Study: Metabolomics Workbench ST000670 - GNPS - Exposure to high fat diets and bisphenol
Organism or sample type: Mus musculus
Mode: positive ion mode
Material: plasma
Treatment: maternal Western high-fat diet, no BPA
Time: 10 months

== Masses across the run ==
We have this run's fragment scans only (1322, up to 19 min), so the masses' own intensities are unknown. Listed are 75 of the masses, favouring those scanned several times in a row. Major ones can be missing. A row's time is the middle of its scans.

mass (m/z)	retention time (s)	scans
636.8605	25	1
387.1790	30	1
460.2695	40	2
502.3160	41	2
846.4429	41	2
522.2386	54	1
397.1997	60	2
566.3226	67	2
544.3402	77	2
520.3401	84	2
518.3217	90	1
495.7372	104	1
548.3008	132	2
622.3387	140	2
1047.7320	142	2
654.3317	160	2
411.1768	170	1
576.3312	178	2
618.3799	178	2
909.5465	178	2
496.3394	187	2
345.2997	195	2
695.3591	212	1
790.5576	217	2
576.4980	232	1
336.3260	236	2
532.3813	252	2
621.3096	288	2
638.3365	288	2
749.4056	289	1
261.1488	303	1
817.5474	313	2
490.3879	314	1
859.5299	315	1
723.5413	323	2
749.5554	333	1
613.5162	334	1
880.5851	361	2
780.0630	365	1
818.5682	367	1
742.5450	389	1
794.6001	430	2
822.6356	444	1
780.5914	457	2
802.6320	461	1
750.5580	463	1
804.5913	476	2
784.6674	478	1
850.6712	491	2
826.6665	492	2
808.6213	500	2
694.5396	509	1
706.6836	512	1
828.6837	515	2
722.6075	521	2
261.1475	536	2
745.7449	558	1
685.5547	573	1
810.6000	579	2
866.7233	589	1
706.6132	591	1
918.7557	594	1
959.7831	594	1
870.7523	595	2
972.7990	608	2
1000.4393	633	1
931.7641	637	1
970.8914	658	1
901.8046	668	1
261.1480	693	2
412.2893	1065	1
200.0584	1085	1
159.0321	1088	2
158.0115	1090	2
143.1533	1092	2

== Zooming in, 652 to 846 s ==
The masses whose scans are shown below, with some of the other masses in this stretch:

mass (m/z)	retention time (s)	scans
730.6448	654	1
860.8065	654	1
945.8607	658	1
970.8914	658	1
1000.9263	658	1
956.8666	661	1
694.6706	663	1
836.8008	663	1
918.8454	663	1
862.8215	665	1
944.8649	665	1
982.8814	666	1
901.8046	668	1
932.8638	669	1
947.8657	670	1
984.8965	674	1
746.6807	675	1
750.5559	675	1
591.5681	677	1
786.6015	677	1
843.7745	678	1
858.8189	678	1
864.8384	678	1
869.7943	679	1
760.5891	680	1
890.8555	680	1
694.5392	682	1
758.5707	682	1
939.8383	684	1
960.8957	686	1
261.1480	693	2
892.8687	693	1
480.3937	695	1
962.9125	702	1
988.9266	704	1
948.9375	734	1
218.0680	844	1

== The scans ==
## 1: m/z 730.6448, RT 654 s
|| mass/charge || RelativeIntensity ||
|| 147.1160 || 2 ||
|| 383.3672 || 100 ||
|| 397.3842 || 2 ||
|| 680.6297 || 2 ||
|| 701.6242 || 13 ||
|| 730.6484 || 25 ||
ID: Unknown.

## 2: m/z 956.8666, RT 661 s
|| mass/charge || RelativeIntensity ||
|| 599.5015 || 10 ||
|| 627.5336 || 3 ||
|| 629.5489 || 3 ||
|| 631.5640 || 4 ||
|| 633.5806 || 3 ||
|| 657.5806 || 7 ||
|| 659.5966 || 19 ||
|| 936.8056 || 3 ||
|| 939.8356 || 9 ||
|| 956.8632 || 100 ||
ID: triacylglycerol; TG 58:4; C61H110O6; [M+NH4]+.
Peak assignments:
599.5015: C39H67O4+
627.5336: C41H71O4+
629.5489: C41H73O4+
631.5640: C41H75O4+
633.5806: C41H77O4+
657.5806: C43H77O4+
659.5966: C43H79O4+
939.8356: C61H111O6+ (loss of NH3)
956.8632: C61H114NO6+ (precursor)

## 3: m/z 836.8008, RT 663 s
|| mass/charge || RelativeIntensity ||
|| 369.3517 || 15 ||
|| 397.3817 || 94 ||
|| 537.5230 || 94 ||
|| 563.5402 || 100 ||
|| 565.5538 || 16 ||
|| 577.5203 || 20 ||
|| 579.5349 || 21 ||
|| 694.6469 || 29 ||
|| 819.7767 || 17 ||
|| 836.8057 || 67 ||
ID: Ion formula probably C53H106NO5+.
Peak assignments:
369.3517: C27H45+
397.3817: C29H49+
537.5230: C35H69O3+
563.5402: C37H71O3+
565.5538: C37H73O3+
579.5349: C37H71O4+
819.7767: C53H103O5+ (loss of NH3)
836.8057: C53H106NO5+ (precursor)

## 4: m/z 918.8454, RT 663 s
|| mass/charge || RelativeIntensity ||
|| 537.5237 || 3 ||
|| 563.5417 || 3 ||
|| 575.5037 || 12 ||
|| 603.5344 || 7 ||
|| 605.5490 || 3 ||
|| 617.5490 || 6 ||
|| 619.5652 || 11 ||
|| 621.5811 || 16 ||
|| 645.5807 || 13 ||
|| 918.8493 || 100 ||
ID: Level 3: TG 55:2 | C58H108O6 | [M+NH4]+.
Peak assignments:
537.5237: C35H69O3+
563.5417: C37H71O3+
575.5037: C37H67O4+
603.5344: C39H71O4+
605.5490: C39H73O4+
617.5490: C40H73O4+
619.5652: C40H75O4+
621.5811: C40H77O4+
645.5807: C42H77O4+
918.8493: C58H112NO6+ (precursor)

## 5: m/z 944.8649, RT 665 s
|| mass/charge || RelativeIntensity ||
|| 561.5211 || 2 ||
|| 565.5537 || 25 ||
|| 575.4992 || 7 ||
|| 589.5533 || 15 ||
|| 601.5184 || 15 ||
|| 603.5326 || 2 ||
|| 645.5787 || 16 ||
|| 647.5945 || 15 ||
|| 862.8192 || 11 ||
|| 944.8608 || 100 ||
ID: The ion is C60H114NO6+. Likely class: Glycerolipids.
Peak assignments:
561.5211: C37H69O3+
565.5537: C37H73O3+
575.4992: C37H67O4+
589.5533: C39H73O3+
601.5184: C39H69O4+
603.5326: C39H71O4+
645.5787: C42H77O4+
647.5945: C42H79O4+
862.8192: C55H108NO5+ (loss of C5H6O)
944.8608: C60H114NO6+ (precursor)

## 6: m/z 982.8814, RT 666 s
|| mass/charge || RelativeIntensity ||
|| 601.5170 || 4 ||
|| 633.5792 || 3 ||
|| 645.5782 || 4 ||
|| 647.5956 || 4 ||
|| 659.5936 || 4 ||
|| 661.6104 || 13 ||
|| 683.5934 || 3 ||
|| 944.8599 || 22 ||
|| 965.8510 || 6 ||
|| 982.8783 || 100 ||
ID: The ion is C63H116NO6+. Likely class: Glycerolipids.
Peak assignments:
601.5170: C39H69O4+
633.5792: C41H77O4+
645.5782: C42H77O4+
647.5956: C42H79O4+
659.5936: C43H79O4+
661.6104: C43H81O4+
683.5934: C45H79O4+
944.8599: C60H114NO6+ (loss of C3H2)
965.8510: C63H113O6+ (loss of NH3)
982.8783: C63H116NO6+ (precursor)

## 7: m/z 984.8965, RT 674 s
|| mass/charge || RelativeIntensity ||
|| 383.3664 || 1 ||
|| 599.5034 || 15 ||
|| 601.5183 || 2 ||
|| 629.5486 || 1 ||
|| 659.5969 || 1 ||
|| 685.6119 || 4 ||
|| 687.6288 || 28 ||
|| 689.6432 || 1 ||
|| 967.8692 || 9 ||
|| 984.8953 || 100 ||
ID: [M+NH4]+ of TG 60:4, C63H114O6 (rule-based lipid annotation).
Peak assignments:
599.5034: C39H67O4+
601.5183: C39H69O4+
685.6119: C45H81O4+
687.6288: C45H83O4+
967.8692: C63H115O6+ (loss of NH3)
984.8953: C63H118NO6+ (precursor)

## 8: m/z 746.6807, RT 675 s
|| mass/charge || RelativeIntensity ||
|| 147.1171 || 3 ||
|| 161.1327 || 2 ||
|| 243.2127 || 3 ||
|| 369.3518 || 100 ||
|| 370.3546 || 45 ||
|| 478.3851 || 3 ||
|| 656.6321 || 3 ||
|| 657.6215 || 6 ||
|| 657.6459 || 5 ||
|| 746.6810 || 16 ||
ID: CE 24:4, C51H84O2, [M+NH4]+; cholesteryl ester by its class-specific fragments.
Peak assignments:
369.3518: C27H45+
746.6810: C51H88NO2+ (precursor)

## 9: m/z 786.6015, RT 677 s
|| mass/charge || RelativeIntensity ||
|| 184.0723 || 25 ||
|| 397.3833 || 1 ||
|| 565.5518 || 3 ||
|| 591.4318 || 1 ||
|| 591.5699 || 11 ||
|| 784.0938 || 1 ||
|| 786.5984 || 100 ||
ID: Fragments are those of a phosphatidylcholine. Mass fits PC 36:2, C44H84NO8P, as [M+H]+. Only the total of carbons and double bonds is known.
Peak assignments:
184.0723: C5H15NO4P+
565.5518: C37H73O3+
591.5699: C39H75O3+
786.5984: C44H85NO8P+ (precursor)

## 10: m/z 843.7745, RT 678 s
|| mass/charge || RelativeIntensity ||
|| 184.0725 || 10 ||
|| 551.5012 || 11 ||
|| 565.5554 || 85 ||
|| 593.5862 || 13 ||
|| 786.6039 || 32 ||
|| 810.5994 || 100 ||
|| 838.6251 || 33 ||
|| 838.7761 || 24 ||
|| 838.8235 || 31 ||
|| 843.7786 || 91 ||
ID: Ion formula probably C53H104NaO5+. This ion alone may not settle the call. Some main peaks are unassigned, so the spectrum may be mixed.

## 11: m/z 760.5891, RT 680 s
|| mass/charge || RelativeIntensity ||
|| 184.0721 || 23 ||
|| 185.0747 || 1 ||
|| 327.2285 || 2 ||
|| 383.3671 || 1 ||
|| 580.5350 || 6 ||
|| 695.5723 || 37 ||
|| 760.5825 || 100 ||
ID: Lipid: PC 34:1 (C42H82NO8P, [M+H]+). Only the total of carbons and double bonds is known.
Peak assignments:
184.0721: C5H15NO4P+
327.2285: C15H36O5P+
760.5825: C42H83NO8P+ (precursor)

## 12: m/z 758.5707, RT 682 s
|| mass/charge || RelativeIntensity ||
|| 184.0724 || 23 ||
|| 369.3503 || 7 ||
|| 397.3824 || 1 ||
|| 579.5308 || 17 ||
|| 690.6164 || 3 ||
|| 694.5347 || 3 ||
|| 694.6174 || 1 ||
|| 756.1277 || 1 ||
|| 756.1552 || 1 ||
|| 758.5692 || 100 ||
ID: [M+H]+ of PC 34:2, C42H80NO8P (rule-based lipid annotation).
Peak assignments:
184.0724: C5H15NO4P+
369.3503: C27H45+
579.5308: C37H71O4+
694.5347: C37H77NO8P+ (loss of C5H4)
758.5692: C42H81NO8P+ (precursor)

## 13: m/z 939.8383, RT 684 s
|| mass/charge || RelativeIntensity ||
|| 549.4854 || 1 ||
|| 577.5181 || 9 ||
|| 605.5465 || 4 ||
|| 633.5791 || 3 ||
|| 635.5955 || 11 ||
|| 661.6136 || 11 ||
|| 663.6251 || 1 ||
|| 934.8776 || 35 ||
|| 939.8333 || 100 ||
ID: The ion is C59H112NaO6+. Likely class: Glycerolipids. This ion alone may not settle the call.

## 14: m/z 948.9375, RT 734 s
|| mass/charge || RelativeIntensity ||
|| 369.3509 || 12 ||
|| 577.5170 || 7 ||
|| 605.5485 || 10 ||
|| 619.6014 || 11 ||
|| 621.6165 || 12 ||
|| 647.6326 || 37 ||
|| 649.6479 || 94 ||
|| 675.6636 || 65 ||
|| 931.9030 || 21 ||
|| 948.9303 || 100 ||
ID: Ion formula probably C61H122NO5+.
Peak assignments:
369.3509: C27H45+
619.6014: C41H79O3+
621.6165: C41H81O3+
647.6326: C43H83O3+
649.6479: C43H85O3+
675.6636: C45H87O3+
931.9030: C61H119O5+ (loss of NH3)
948.9303: C61H122NO5+ (precursor)

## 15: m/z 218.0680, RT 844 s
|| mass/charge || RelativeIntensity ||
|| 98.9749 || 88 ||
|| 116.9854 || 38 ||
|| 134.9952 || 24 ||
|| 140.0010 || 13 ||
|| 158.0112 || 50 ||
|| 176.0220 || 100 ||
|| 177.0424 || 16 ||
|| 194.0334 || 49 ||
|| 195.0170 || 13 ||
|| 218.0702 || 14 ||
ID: Likely calcium adduct ion: CaC5H14N4O3+.

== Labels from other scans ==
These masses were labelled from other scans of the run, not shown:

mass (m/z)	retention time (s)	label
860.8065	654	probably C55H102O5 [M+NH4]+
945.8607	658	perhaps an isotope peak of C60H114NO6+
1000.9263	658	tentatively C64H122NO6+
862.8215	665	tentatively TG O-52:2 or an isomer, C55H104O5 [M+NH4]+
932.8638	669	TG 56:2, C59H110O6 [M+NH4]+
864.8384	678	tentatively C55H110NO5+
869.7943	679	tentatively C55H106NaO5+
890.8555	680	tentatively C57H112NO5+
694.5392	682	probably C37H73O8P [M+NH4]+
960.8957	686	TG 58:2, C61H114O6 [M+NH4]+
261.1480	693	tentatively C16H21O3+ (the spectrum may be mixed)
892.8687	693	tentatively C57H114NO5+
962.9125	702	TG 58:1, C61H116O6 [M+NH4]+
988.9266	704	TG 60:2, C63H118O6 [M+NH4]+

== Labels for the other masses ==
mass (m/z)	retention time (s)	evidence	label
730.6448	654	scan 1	unknown
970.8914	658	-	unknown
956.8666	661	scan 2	TG 58:4, C61H110O6 [M+NH4]+
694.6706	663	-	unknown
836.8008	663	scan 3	tentatively C53H106NO5+
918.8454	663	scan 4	TG 55:2, C58H108O6 [M+NH4]+
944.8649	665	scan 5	C60H114NO6+
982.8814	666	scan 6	C63H116NO6+
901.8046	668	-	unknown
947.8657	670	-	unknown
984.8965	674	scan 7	TG 60:4, C63H114O6 [M+NH4]+
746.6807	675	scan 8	CE 24:4, C51H84O2 [M+NH4]+
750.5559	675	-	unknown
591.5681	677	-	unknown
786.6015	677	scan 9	PC 36:2, C44H84NO8P [M+H]+
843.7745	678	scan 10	tentatively C53H104NaO5+ (the spectrum may be mixed)
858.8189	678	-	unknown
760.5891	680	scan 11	PC 34:1, C42H82NO8P [M+H]+
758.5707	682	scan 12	PC 34:2, C42H80NO8P [M+H]+
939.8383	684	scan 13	probably C59H112NaO6+
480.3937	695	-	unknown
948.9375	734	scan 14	tentatively C61H122NO5+
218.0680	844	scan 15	probably a calcium adduct ion